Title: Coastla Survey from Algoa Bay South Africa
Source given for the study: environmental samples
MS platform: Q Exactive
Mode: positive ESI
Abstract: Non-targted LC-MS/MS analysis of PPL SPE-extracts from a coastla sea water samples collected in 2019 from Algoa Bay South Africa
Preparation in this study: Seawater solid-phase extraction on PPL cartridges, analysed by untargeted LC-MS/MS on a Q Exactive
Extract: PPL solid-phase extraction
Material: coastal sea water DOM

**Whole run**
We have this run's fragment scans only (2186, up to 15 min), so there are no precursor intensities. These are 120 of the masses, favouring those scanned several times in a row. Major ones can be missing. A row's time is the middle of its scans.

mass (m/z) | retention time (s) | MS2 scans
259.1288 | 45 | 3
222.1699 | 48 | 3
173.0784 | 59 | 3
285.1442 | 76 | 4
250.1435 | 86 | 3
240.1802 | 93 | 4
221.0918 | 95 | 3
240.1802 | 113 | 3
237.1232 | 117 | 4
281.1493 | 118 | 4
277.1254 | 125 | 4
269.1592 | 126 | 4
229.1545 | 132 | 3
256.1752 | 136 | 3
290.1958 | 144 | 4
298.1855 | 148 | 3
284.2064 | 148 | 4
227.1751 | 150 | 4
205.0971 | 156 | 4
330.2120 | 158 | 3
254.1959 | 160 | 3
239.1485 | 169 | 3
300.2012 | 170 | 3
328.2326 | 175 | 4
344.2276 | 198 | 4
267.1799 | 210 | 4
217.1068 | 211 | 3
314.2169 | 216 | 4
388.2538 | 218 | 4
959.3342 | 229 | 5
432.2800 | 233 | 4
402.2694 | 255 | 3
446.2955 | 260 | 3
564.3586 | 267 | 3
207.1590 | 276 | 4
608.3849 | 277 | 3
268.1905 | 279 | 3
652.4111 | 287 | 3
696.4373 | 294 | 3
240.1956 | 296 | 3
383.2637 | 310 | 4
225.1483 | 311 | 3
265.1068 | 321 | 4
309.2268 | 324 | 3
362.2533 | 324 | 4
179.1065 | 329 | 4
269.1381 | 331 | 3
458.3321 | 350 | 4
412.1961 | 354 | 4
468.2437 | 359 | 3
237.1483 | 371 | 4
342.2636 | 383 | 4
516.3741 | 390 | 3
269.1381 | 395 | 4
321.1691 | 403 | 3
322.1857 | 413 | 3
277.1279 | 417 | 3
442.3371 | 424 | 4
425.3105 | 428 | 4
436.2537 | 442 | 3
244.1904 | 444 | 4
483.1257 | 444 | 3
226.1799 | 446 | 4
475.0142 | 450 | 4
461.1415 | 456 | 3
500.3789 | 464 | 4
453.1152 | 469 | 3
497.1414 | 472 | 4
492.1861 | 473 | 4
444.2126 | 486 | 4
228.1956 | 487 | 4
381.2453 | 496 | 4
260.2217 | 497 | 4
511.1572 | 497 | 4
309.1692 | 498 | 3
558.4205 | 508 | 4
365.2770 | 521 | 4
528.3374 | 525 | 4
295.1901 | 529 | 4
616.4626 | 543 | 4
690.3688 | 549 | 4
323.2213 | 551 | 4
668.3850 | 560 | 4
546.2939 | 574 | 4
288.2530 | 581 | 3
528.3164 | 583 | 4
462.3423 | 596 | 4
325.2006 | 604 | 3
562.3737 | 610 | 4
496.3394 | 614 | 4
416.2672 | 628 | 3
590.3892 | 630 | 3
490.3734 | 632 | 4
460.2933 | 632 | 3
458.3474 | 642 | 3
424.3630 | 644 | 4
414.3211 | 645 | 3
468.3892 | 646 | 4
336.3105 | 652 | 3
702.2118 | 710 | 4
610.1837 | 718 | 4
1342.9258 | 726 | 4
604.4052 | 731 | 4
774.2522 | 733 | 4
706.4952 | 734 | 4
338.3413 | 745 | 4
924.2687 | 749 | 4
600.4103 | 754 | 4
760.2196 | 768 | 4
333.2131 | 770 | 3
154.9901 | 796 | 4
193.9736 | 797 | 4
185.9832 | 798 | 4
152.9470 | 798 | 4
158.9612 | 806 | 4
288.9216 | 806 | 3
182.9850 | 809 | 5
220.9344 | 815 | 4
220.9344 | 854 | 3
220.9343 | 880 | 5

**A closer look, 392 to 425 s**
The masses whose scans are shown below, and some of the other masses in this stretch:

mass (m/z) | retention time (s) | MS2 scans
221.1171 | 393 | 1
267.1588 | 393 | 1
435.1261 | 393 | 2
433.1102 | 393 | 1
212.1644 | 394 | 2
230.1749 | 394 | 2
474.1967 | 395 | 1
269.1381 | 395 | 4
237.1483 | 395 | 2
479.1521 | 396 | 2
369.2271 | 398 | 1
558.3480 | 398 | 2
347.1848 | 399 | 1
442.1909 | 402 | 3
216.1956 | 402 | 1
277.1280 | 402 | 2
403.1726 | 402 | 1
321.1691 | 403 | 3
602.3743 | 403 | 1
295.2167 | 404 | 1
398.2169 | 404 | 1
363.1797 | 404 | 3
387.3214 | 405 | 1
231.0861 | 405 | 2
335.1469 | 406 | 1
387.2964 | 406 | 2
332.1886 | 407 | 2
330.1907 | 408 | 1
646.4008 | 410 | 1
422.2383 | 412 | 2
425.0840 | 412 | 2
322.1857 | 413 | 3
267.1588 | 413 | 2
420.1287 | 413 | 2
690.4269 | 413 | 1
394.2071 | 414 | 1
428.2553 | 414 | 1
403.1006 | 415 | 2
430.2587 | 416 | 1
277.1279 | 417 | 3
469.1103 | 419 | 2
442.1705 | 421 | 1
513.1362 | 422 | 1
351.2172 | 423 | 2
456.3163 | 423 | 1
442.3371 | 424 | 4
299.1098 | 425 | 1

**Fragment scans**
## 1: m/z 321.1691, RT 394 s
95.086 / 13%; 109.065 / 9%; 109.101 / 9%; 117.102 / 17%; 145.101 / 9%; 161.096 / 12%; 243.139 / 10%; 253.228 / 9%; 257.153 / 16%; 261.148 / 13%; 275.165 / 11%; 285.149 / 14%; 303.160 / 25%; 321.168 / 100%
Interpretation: Composition C18H25O5+; not identified further.
Peak formulas, by exact mass:
- m/z 95.086 C7H11+
- m/z 109.065 C7H9O+
- m/z 109.101 C8H13+
- m/z 145.101 C11H13+
- m/z 161.096 C11H13O+
- m/z 243.139 C16H19O2+ (C2H6O3 lost)
- m/z 261.148 C16H21O3+ (C2H4O2 lost)
- m/z 275.165 C17H23O3+ (CH2O2 lost)
- m/z 285.149 C18H21O3+ (2 H2O lost)
- m/z 303.160 C18H23O4+ (H2O lost)
- m/z 321.168 C18H25O5+ (precursor)

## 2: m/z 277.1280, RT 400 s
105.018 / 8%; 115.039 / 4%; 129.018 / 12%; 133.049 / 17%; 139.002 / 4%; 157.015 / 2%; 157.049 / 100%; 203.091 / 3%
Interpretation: C12H20O7, seen as [M+H]+. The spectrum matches Triethyl citrate, CCOC(=O)CC(O)(CC(=O)OCC)C(=O)OCC (MSI level 2).
Peak formulas, by exact mass:
- m/z 105.018 C3H5O4+
- m/z 115.039 C5H7O3+
- m/z 129.018 C5H5O4+
- m/z 133.049 C5H9O4+
- m/z 157.049 C7H9O4+
- m/z 203.091 C9H15O5+ (C3H6O2 lost)

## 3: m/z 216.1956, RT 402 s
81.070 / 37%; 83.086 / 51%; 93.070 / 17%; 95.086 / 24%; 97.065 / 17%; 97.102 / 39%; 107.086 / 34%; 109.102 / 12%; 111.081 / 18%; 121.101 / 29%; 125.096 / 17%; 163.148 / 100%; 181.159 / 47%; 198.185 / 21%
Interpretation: Composition C12H26NO2+; not identified further.
Peak formulas, by exact mass:
- m/z 81.070 C6H9+
- m/z 83.086 C6H11+
- m/z 93.070 C7H9+
- m/z 95.086 C7H11+
- m/z 97.065 C6H9O+
- m/z 97.102 C7H13+
- m/z 107.086 C8H11+
- m/z 109.102 C8H13+
- m/z 111.081 C7H11O+
- m/z 121.101 C9H13+
- m/z 163.148 C12H19+ (2 H2O + NH3 lost)
- m/z 181.159 C12H21O+ (H2O + NH3 lost)
- m/z 198.185 C12H24NO+ (H2O lost)

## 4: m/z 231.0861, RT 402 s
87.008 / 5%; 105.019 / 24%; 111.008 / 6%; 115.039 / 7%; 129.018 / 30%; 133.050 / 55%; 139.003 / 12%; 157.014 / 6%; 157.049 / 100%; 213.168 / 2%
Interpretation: Likely formula C10H14O6 ([M+H]+, ion C10H15O6+).
Possible structures (probability):
- 5-ethoxy-3-ethoxycarbonyl-3-hydroxy-5-oxopentanoic acid, CCOC(=O)CC(O)(CC(=O)O)C(=O)OCC as [M+H-H2O]+: 0.07
- CCOC(=O)CC(=O)CC(=O)C(=O)OCC as [M+H]+ (in silico): 0.06
- CCOC(=O)CC(O)(CC(=O)OCC)C(=O)O as [M+H-H2O]+: 0.05
- none of these: 0.82
Peak formulas, by exact mass:
- m/z 87.008 C3H3O3+
- m/z 105.019 C3H5O4+
- m/z 111.008 C5H3O3+
- m/z 115.039 C5H7O3+
- m/z 129.018 C5H5O4+
- m/z 133.050 C5H9O4+ (C5H6O2 lost)
- m/z 157.014 C6H5O5+ (C4H10O lost)
- m/z 157.049 C7H9O4+ (C3H6O2 lost)

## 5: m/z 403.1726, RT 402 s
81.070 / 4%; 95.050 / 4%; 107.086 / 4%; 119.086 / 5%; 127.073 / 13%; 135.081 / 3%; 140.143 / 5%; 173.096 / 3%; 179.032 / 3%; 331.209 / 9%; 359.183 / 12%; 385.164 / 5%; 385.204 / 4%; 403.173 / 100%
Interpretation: Likely formula C20H28O7 ([M+Na]+, ion C20H28NaO7+).
Peak formulas, by exact mass:
- m/z 81.070 C6H9+
- m/z 95.050 C6H7O+
- m/z 107.086 C8H11+
- m/z 119.086 C9H11+
- m/z 127.073 C5H12NaO2+
- m/z 135.081 C9H11O+
- m/z 173.096 C12H13O+
- m/z 179.032 C7H8NaO4+
- m/z 359.183 C19H28NaO5+ (CO2 lost)
- m/z 385.164 C20H26NaO6+ (H2O lost)
- m/z 403.173 C20H28NaO7+ (precursor)

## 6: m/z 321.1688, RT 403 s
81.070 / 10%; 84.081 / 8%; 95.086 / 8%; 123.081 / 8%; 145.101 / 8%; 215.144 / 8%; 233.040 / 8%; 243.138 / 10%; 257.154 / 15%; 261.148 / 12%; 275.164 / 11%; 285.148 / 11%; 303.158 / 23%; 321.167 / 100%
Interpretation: Precursor loses H2O to 303.158, 2 H2O to 285.148, C2H4O2 to 261.148, CH2O2 + H2O to 257.154. Low-mass fragments fit 145.101 C11H13+, 123.081 C8H11O+, 95.086 C7H11+, 84.081 C5H10N+, 81.070 C6H9+. Commonly read as 84.081 (lysine or pipecolate immonium), though other structures fit. Formula: undetermined. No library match.

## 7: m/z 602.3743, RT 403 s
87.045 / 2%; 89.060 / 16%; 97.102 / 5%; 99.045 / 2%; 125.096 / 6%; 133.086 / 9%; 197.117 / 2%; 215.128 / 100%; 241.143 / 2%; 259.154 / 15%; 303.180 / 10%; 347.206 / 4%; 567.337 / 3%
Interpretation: Likely formula C27H52O13 ([M+NH4]+, ion C27H56NO13+).
Possible structures for C27H52O13 [M+NH4]+ (probability):
- O=C(O)CCCCCCCC(=O)OCCOCCOCCOCCOCCOCCOCCOCCOCCO (in silico): 0.15
- O=C(CCCCCCCC(=O)OCCOCCOCCOCCOCCO)OCCOCCOCCOCCO (in silico): 0.07
- none of these: 0.78
Peak formulas, by exact mass:
- m/z 89.060 C4H9O2+
- m/z 97.102 C7H13+
- m/z 125.096 C8H13O+
- m/z 133.086 C6H13O3+
- m/z 215.128 C11H19O4+
- m/z 259.154 C13H23O5+
- m/z 303.180 C15H27O6+

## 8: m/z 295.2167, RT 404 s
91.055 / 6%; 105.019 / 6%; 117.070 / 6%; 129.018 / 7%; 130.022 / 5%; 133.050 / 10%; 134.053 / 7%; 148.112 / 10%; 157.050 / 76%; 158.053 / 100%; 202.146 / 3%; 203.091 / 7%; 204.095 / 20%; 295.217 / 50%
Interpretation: Composition C20H27N2+; not identified further. This scan alone may not settle the call. Some main peaks are unassigned, so the spectrum may be mixed.

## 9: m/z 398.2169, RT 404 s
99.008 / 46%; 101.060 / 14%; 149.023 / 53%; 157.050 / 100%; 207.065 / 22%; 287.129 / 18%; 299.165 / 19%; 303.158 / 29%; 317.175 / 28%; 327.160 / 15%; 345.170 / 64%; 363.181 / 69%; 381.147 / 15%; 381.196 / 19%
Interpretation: Elutes with scan 5, and together they fit one molecule, C20H28O7, as [M+Na]+ there and [M+NH4]+ here. That would make the ion C20H32NO7+.
Peak formulas, by exact mass:
- m/z 99.008 C4H3O3+
- m/z 101.060 C5H9O2+
- m/z 149.023 C8H5O3+
- m/z 157.050 C7H9O4+
- m/z 207.065 C11H11O4+
- m/z 287.129 C17H19O4+
- m/z 299.165 C19H23O3+
- m/z 317.175 C19H25O4+
- m/z 327.160 C20H23O4+
- m/z 345.170 C20H25O5+ (2 H2O + NH3 lost)
- m/z 363.181 C20H27O6+ (H2O + NH3 lost)

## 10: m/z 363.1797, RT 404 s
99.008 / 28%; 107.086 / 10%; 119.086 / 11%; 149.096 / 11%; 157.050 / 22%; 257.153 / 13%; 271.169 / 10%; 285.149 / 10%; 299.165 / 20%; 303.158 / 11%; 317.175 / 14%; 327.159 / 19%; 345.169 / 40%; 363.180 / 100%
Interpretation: Likely formula C20H26O6 ([M+H]+, ion C20H27O6+).
Peak formulas, by exact mass:
- m/z 99.008 C4H3O3+
- m/z 107.086 C8H11+
- m/z 119.086 C9H11+
- m/z 149.096 C10H13O+
- m/z 157.050 C7H9O4+
- m/z 257.153 C17H21O2+
- m/z 271.169 C18H23O2+ (C2H4O4 lost)
- m/z 285.149 C18H21O3+ (C2H6O3 lost)
- m/z 299.165 C19H23O3+ (CH2O2 + H2O lost)
- m/z 317.175 C19H25O4+ (CH2O2 lost)
- m/z 327.159 C20H23O4+ (2 H2O lost)
- m/z 363.180 C20H27O6+ (precursor)

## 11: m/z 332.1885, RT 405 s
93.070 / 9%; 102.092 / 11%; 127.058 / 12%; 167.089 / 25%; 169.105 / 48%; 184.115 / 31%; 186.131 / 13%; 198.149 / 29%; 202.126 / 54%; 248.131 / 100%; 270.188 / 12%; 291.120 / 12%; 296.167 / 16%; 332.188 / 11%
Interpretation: Likely formula C16H29NO4S ([M+H]+, ion C16H30NO4S+).
Peak formulas, by exact mass:
- m/z 93.070 C7H9+
- m/z 102.092 C5H12NO+
- m/z 127.058 C7H11S+
- m/z 167.089 C10H15S+
- m/z 169.105 C10H17S+
- m/z 184.115 C10H18NS+
- m/z 186.131 C10H20NS+
- m/z 198.149 C11H20NO2+
- m/z 202.126 C10H20NOS+
- m/z 248.131 C11H22NO3S+ (C5H8O lost)
- m/z 270.188 C15H28NOS+ (CH2O3 lost)
- m/z 332.188 C16H30NO4S+ (precursor)

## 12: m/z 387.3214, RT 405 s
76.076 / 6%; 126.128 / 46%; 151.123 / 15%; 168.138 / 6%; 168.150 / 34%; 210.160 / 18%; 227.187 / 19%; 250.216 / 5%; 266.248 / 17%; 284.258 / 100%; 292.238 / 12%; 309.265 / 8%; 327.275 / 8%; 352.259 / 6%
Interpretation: Ion formula probably C21H43N2O4+.
Peak formulas, by exact mass:
- m/z 76.076 C3H10NO+
- m/z 126.128 C8H16N+
- m/z 151.123 C9H15N2+
- m/z 168.138 C10H18NO+
- m/z 266.248 C17H32NO+
- m/z 284.258 C17H34NO2+

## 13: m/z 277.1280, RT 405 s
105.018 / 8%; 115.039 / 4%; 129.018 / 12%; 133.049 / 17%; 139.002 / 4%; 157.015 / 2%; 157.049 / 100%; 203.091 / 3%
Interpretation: [M+H]+ of Triethyl citrate (C12H20O7); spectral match. CCOC(=O)CC(O)(CC(=O)OCC)C(=O)OCC. Compound class: Organic acids and derivatives > Carboxylic acids and derivatives.
Peak formulas, by exact mass:
- m/z 105.018 C3H5O4+
- m/z 115.039 C5H7O3+
- m/z 129.018 C5H5O4+
- m/z 133.049 C5H9O4+
- m/z 157.049 C7H9O4+
- m/z 203.091 C9H15O5+ (C3H6O2 lost)

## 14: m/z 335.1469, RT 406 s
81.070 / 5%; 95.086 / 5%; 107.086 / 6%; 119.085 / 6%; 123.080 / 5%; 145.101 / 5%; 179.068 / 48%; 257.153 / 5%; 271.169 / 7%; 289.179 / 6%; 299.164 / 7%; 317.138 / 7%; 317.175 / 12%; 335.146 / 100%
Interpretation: Ion formula probably C16H24NaO6+. This ion alone may not settle the call.
Peak formulas, by exact mass:
- m/z 81.070 C6H9+
- m/z 95.086 C7H11+
- m/z 107.086 C8H11+
- m/z 119.085 C9H11+
- m/z 123.080 C8H11O+
- m/z 145.101 C11H13+
- m/z 179.068 C8H12NaO3+
- m/z 335.146 C16H24NaO6+ (precursor)

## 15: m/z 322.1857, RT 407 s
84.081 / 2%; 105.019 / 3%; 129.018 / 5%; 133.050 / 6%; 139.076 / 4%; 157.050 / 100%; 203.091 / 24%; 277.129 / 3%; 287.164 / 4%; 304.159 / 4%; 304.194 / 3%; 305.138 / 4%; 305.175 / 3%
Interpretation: Likely formula C14H24O7 ([M+NH4]+, ion C14H28NO7+).
Peak formulas, by exact mass:
- m/z 129.018 C5H5O4+
- m/z 133.050 C5H9O4+
- m/z 157.050 C7H9O4+
- m/z 203.091 C9H15O5+

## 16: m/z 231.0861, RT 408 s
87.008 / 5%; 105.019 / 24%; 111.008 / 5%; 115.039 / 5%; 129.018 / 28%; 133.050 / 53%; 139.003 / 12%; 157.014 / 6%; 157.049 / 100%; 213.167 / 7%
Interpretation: Likely formula C10H14O6 ([M+H]+, ion C10H15O6+).
Possible structures (probability):
- 5-ethoxy-3-ethoxycarbonyl-3-hydroxy-5-oxopentanoic acid, CCOC(=O)CC(O)(CC(=O)O)C(=O)OCC as [M+H-H2O]+: 0.07
- CCOC(=O)CC(=O)CC(=O)C(=O)OCC as [M+H]+ (in silico): 0.06
- CCOC(=O)CC(O)(CC(=O)OCC)C(=O)O as [M+H-H2O]+: 0.05
- none of these: 0.82
Peak formulas, by exact mass:
- m/z 87.008 C3H3O3+
- m/z 105.019 C3H5O4+
- m/z 111.008 C5H3O3+
- m/z 115.039 C5H7O3+
- m/z 129.018 C5H5O4+
- m/z 133.050 C5H9O4+ (C5H6O2 lost)
- m/z 157.014 C6H5O5+ (C4H10O lost)
- m/z 157.049 C7H9O4+ (C3H6O2 lost)

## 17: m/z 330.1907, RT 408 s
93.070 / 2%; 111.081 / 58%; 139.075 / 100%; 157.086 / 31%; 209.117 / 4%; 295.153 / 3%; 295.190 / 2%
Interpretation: Likely formula C16H24O6 ([M+NH4]+, ion C16H28NO6+).
Peak formulas, by exact mass:
- m/z 111.081 C7H11O+
- m/z 139.075 C8H11O2+
- m/z 157.086 C8H13O3+
- m/z 209.117 C12H17O3+

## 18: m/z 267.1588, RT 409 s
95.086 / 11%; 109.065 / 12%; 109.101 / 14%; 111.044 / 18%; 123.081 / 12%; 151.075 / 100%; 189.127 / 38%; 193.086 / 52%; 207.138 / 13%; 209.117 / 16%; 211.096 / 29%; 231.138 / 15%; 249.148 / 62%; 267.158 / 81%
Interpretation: Composition C15H23O4+; not identified further.
Peak formulas, by exact mass:
- m/z 95.086 C7H11+
- m/z 109.065 C7H9O+
- m/z 109.101 C8H13+
- m/z 111.044 C6H7O2+
- m/z 123.081 C8H11O+
- m/z 151.075 C9H11O2+
- m/z 189.127 C13H17O+ (C2H6O3 lost)
- m/z 193.086 C11H13O3+ (C4H10O lost)
- m/z 207.138 C13H19O2+ (C2H4O2 lost)
- m/z 209.117 C12H17O3+ (C3H6O lost)
- m/z 211.096 C11H15O4+ (C4H8 lost)
- m/z 231.138 C15H19O2+ (2 H2O lost)
- m/z 249.148 C15H21O3+ (H2O lost)
- m/z 267.158 C15H23O4+ (precursor)

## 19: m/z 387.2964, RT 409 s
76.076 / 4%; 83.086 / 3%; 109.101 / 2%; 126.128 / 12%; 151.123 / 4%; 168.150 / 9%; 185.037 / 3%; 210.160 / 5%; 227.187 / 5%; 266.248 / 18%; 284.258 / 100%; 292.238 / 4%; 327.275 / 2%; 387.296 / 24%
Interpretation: Low-mass fragments fit 168.150 C9H18N3+, 126.128 C8H16N+. Formula candidates: C19H39N4O4+ 0.48. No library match.

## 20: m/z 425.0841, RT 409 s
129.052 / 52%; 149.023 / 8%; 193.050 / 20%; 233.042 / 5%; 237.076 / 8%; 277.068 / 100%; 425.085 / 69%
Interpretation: Tentatively O=C(O)c1ccccc1C(=O)OCCOCCOC(=O)c1ccccc1C(=O)O or a related isomer (C20H18O9, [M+Na]+). Class: Carboxylic acids and derivatives.
Possible structures for C20H18O9 [M+Na]+ (probability):
- O=C(O)c1ccccc1C(=O)OCCOCCOC(=O)c1ccccc1C(=O)O: 0.26
- O=C(O)c1ccc(C(=O)OCCOC(=O)c2ccc(C(=O)OCCO)cc2)cc1: 0.06
- none of these: 0.68
Peak formulas, by exact mass:
- m/z 129.052 C4H10NaO3+
- m/z 149.023 C8H5O3+
- m/z 193.050 C10H9O4+
- m/z 233.042 C10H10NaO5+
- m/z 237.076 C12H13O5+
- m/z 277.068 C12H14NaO6+
- m/z 425.085 C20H18NaO9+ (precursor)

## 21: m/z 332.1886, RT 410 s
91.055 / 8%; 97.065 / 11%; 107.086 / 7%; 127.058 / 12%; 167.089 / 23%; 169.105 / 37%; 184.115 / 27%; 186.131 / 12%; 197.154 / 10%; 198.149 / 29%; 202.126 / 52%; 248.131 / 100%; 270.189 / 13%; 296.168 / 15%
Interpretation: Likely formula C16H29NO4S ([M+H]+, ion C16H30NO4S+).
Peak formulas, by exact mass:
- m/z 91.055 C7H7+
- m/z 97.065 C6H9O+
- m/z 107.086 C8H11+
- m/z 127.058 C7H11S+
- m/z 167.089 C10H15S+
- m/z 169.105 C10H17S+
- m/z 184.115 C10H18NS+
- m/z 186.131 C10H20NS+
- m/z 197.154 C12H21O2+
- m/z 198.149 C11H20NO2+
- m/z 202.126 C10H20NOS+
- m/z 248.131 C11H22NO3S+ (C5H8O lost)
- m/z 270.189 C15H28NOS+ (CH2O3 lost)
- m/z 296.168 C16H26NO2S+ (2 H2O lost)

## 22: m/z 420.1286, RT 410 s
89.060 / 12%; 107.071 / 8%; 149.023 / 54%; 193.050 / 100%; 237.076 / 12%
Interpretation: Comes out with scan 20, and together they fit one molecule, C20H18O9, as [M+Na]+ there and [M+NH4]+ here. Tentatively O=C(O)c1ccccc1C(=O)OCCOCCOC(=O)c1ccccc1C(=O)O or a related isomer (C20H18O9, [M+NH4]+).
Possible structures for C20H18O9 [M+NH4]+ (probability):
- O=C(O)c1ccccc1C(=O)OCCOCCOC(=O)c1ccccc1C(=O)O: 0.21
- O=C(O)c1ccc(C(=O)OCCOC(=O)c2ccc(C(=O)OCCO)cc2)cc1: 0.18
- O=C(O)c1ccccc1C(=O)OC(=O)c1ccccc1C(=O)OCCOCCO: 0.07
- none of these: 0.54
Peak formulas, by exact mass:
- m/z 89.060 C4H9O2+
- m/z 107.071 C4H11O3+
- m/z 149.023 C8H5O3+
- m/z 193.050 C10H9O4+
- m/z 237.076 C12H13O5+

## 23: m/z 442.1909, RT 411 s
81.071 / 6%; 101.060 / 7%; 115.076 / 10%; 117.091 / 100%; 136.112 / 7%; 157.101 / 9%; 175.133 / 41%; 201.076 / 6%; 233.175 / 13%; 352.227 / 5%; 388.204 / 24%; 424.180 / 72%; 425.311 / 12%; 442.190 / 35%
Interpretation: Low-mass fragments fit 157.101 C12H13+, 136.112 C9H14N+, 117.091 C6H13O2+, 115.076 C6H11O2+, 101.060 C5H9O2+, 81.071 C6H9+. Formula: undetermined. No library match.

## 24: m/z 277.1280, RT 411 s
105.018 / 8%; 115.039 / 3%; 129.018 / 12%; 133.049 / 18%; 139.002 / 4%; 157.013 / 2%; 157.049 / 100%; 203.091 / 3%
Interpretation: [M+H]+, C12H20O7, CCOC(=O)CC(O)(CC(=O)OCC)C(=O)OCC, Triethyl citrate [level 2] Stereochemistry is not determined.
Peak formulas, by exact mass:
- m/z 105.018 C3H5O4+
- m/z 115.039 C5H7O3+
- m/z 129.018 C5H5O4+
- m/z 133.049 C5H9O4+
- m/z 157.049 C7H9O4+
- m/z 203.091 C9H15O5+ (C3H6O2 lost)

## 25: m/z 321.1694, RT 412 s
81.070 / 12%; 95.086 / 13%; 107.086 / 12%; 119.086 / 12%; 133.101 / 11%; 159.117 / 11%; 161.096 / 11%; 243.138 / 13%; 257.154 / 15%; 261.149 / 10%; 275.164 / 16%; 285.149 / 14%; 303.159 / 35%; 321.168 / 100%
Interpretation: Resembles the [M+H-H2O]+ spectrum of artemisinin (CC1CCC2C(C)C(=O)OC3OC4(C)CCC1C32OO4, m/z 265.1434); the precursor differs by +C3H4O. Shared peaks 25, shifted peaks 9. Ion formula C18H25O5+. The scaffold is a hypothesis.
Peak formulas, by exact mass:
- m/z 81.070 C6H9+
- m/z 95.086 C7H11+
- m/z 107.086 C8H11+
- m/z 119.086 C9H11+
- m/z 133.101 C10H13+
- m/z 159.117 C12H15+
- m/z 161.096 C11H13O+
- m/z 243.138 C16H19O2+ (C2H6O3 lost)
- m/z 257.154 C17H21O2+ (CH2O2 + H2O lost)
- m/z 261.149 C16H21O3+ (C2H4O2 lost)
- m/z 275.164 C17H23O3+ (CH2O2 lost)
- m/z 285.149 C18H21O3+ (2 H2O lost)
- m/z 303.159 C18H23O4+ (H2O lost)
- m/z 321.168 C18H25O5+ (precursor)

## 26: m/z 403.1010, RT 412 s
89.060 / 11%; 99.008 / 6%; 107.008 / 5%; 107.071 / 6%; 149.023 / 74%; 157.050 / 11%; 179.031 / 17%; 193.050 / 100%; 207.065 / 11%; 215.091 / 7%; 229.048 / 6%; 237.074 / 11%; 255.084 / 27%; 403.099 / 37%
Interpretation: Comes out with scan 20, and together they fit one molecule, C20H18O9, as [M+Na]+ there and [M+H]+ here. That would make the ion C20H19O9+.
Peak formulas, by exact mass:
- m/z 89.060 C4H9O2+
- m/z 99.008 C4H3O3+
- m/z 107.071 C4H11O3+
- m/z 149.023 C8H5O3+
- m/z 157.050 C7H9O4+
- m/z 193.050 C10H9O4+
- m/z 207.065 C11H11O4+
- m/z 403.099 C20H19O9+ (precursor)

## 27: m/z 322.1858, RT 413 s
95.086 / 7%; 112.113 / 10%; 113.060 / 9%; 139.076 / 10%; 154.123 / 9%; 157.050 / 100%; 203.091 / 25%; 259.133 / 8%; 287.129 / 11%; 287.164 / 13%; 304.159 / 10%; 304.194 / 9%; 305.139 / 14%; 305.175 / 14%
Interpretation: Likely formula C14H24O7 ([M+NH4]+, ion C14H28NO7+).
Peak formulas, by exact mass:
- m/z 95.086 C7H11+
- m/z 113.060 C6H9O2+
- m/z 139.076 C8H11O2+
- m/z 154.123 C9H16NO+
- m/z 157.050 C7H9O4+
- m/z 203.091 C9H15O5+

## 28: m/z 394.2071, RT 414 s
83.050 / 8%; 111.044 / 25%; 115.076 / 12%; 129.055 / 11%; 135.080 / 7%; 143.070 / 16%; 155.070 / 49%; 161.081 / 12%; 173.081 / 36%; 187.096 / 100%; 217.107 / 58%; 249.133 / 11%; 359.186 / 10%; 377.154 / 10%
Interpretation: Likely formula C17H28O9 ([M+NH4]+, ion C17H32NO9+). Class: Carboxylic acids and derivatives.
Possible structures for C17H28O9 [M+NH4]+ (probability):
- COC(=O)CCCCC(=O)OCCOCCOC(=O)CCCCC(=O)O (in silico): 0.14
- none of these: 0.86
Peak formulas, by exact mass:
- m/z 83.050 C5H7O+
- m/z 111.044 C6H7O2+
- m/z 115.076 C6H11O2+
- m/z 129.055 C6H9O3+
- m/z 135.080 C9H11O+
- m/z 143.070 C7H11O3+
- m/z 155.070 C8H11O3+
- m/z 161.081 C7H13O4+
- m/z 173.081 C8H13O4+
- m/z 187.096 C9H15O4+
- m/z 217.107 C10H17O5+
- m/z 249.133 C11H21O6+

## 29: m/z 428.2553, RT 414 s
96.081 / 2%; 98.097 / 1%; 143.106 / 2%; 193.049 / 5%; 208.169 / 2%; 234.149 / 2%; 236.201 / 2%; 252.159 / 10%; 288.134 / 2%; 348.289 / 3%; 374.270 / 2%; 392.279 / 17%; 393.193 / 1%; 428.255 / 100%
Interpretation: Precursor loses HCl to 392.279, HPO3 to 348.289. Low-mass fragments fit 143.106 C8H15O2+, 98.097 C6H12N+, 96.081 C6H10N+. Formula: undetermined. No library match.

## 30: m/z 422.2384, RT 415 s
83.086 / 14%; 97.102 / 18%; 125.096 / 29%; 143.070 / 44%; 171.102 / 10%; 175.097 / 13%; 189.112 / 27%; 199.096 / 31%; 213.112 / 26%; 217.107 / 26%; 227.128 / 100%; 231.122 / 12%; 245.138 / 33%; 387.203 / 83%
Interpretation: Ion formula probably C19H36NO9+.
Peak formulas, by exact mass:
- m/z 83.086 C6H11+
- m/z 97.102 C7H13+
- m/z 125.096 C8H13O+
- m/z 143.070 C7H11O3+
- m/z 171.102 C9H15O3+
- m/z 175.097 C8H15O4+
- m/z 189.112 C9H17O4+
- m/z 199.096 C10H15O4+
- m/z 213.112 C11H17O4+
- m/z 217.107 C10H17O5+
- m/z 227.128 C12H19O4+
- m/z 245.138 C12H21O5+
- m/z 387.203 C19H31O8+ (H2O + NH3 lost)

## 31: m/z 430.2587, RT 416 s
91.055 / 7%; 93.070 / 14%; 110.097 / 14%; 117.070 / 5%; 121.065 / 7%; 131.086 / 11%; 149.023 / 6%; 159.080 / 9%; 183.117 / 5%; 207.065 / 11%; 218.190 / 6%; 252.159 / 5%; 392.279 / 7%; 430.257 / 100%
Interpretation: Formula candidates: C25H36NO5+ 0.89. Under C25H36NO5+: fragments: 252.159 C14H22NO3+, 218.190 C15H24N+, 207.065 C11H11O4+, 183.117 C14H15+, 159.080 C11H11O+, 149.023 C8H5O3+, 131.086 C10H11+, 121.065 C8H9O+, 117.070 C9H9+, 110.097 C7H12N+, 93.070 C7H9+, 91.055 C7H7+. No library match.

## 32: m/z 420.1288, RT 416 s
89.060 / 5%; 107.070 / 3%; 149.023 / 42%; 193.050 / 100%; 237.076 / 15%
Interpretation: Appears at about the same time as scan 20, and the two masses fit one molecule, C20H18O9, as [M+Na]+ there and [M+NH4]+ here. That would make the ion C20H22NO9+.
Peak formulas, by exact mass:
- m/z 89.060 C4H9O2+
- m/z 149.023 C8H5O3+
- m/z 193.050 C10H9O4+
- m/z 237.076 C12H13O5+

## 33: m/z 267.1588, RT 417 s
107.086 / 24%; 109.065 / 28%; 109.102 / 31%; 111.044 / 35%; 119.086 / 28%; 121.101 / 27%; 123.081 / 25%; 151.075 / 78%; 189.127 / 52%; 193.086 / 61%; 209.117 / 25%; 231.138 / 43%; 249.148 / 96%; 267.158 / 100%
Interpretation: Precursor loses H2O to 249.148, 2 H2O to 231.138, C6H10O4 to 121.101. Low-mass fragments fit 123.081 C8H11O+, 121.101 C9H13+, 119.086 C9H11+, 111.044 C6H7O2+, 109.102 C8H13+, 109.065 C7H9O+, 107.086 C8H11+. Formula: undetermined. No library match.

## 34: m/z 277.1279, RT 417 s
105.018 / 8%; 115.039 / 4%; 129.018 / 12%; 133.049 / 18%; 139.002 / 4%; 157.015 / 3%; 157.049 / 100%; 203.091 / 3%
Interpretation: Neutral formula C12H20O7 ([M+H]+); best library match Triethyl citrate, SMILES CCOC(=O)CC(O)(CC(=O)OCC)C(=O)OCC.
Peak formulas, by exact mass:
- m/z 105.018 C3H5O4+
- m/z 115.039 C5H7O3+
- m/z 129.018 C5H5O4+
- m/z 133.049 C5H9O4+
- m/z 157.049 C7H9O4+
- m/z 203.091 C9H15O5+ (C3H6O2 lost)

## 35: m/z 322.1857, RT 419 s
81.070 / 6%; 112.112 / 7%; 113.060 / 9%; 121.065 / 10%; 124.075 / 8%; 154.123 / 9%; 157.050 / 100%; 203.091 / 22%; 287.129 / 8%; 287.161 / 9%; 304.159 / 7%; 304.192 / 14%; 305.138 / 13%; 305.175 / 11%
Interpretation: Likely formula C14H24O7 ([M+NH4]+, ion C14H28NO7+).
Peak formulas, by exact mass:
- m/z 81.070 C6H9+
- m/z 113.060 C6H9O2+
- m/z 121.065 C8H9O+
- m/z 154.123 C9H16NO+
- m/z 157.050 C7H9O4+
- m/z 203.091 C9H15O5+

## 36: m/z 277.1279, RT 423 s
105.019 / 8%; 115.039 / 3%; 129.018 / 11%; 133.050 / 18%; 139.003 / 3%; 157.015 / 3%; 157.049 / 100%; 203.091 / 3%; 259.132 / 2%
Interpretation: [M+H]+, C12H20O7, CCOC(=O)CC(O)(CC(=O)OCC)C(=O)OCC, Triethyl citrate [level 2].
Peak formulas, by exact mass:
- m/z 105.019 C3H5O4+
- m/z 115.039 C5H7O3+
- m/z 129.018 C5H5O4+
- m/z 133.050 C5H9O4+
- m/z 157.049 C7H9O4+
- m/z 203.091 C9H15O5+ (C3H6O2 lost)

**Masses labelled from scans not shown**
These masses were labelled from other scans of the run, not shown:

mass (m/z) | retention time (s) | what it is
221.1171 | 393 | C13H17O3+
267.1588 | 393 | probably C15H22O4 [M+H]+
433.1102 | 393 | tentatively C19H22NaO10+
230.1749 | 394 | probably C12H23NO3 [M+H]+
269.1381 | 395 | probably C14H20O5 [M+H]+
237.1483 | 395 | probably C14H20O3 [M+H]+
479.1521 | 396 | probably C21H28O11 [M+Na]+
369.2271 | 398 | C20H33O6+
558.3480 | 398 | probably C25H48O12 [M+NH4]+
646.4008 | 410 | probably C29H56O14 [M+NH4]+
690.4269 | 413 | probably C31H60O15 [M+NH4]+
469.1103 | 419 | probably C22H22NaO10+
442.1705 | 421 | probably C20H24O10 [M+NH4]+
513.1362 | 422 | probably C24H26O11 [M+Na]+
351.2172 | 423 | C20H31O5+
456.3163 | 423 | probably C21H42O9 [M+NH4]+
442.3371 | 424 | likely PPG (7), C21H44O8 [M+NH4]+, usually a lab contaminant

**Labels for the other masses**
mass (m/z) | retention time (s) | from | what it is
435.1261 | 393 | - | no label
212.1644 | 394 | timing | probably [M+H-H2O]+ of the molecule that gives 230.1749 (C12H23NO3)
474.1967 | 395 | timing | probably [M+NH4]+ of the molecule that gives 479.1521 (C21H28O11)
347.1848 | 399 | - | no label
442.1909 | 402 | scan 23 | no label
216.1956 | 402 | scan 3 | C12H26NO2+
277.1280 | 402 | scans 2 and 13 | putatively Triethyl citrate, C12H20O7 [M+H]+, usually a lab contaminant
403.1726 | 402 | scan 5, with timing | probably [M+Na]+ of the molecule that gives 398.2169 (C20H28O7)
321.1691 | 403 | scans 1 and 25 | C18H25O5+
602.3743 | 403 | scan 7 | probably C27H52O13 [M+NH4]+
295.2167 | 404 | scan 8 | probably C20H27N2+ (the spectrum may be mixed)
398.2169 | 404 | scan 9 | probably C20H28O7 [M+NH4]+
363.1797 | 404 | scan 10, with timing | probably [M+H-H2O]+ of the molecule that gives 398.2169 (C20H28O7)
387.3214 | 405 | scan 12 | tentatively C21H43N2O4+
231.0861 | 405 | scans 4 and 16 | probably C10H14O6 [M+H]+
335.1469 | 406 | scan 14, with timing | probably [M+Na]+ of the molecule that gives 330.1907 (C16H24O6)
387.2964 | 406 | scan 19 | no label
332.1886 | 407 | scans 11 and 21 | probably C16H29NO4S [M+H]+
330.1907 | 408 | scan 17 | probably C16H24O6 [M+NH4]+
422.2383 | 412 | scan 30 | tentatively C19H36NO9+
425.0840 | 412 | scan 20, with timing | probably [M+Na]+ of the molecule that gives 420.1287 (C20H18O9), usually a lab contaminant
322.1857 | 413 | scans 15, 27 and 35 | probably C14H24O7 [M+NH4]+
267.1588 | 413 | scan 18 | C15H23O4+
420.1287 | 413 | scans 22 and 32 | tentatively O=C(O)c1ccccc1C(=O)OCCOCCOC(=O)c1ccccc1C(=O)O or an isomer, C20H18O9 [M+NH4]+, usually a lab contaminant
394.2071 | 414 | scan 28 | probably C17H28O9 [M+NH4]+
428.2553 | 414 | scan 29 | no label
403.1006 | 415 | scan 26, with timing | probably [M+H]+ of the molecule that gives 420.1287 (C20H18O9), usually a lab contaminant
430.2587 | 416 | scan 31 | no label
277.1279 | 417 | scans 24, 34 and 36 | putatively Triethyl citrate, C12H20O7 [M+H]+, usually a lab contaminant
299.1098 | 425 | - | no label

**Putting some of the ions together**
- At 394 s, 2 masses probably come from one molecule, C12H23NO3: 230.1749 [M+H]+ and 212.1644 [M+H-H2O]+.
- At 396 s, 2 masses probably come from one molecule, C21H28O11: 479.1521 [M+Na]+ and 474.1967 [M+NH4]+.
- At 404 s, 3 masses probably come from one molecule, C20H28O7: 398.2169 [M+NH4]+, 403.1726 [M+Na]+ and 363.1797 [M+H-H2O]+.
- At 408 s, 2 masses probably come from one molecule, C16H24O6: 330.1907 [M+NH4]+ and 335.1469 [M+Na]+.
- At 413 s, 3 masses probably come from one molecule, tentatively O=C(O)c1ccccc1C(=O)OCCOCCOC(=O)c1ccccc1C(=O)O or an isomer (C20H18O9), usually a lab contaminant: 420.1287 [M+NH4]+, 403.1006 [M+H]+ and 425.0840 [M+Na]+.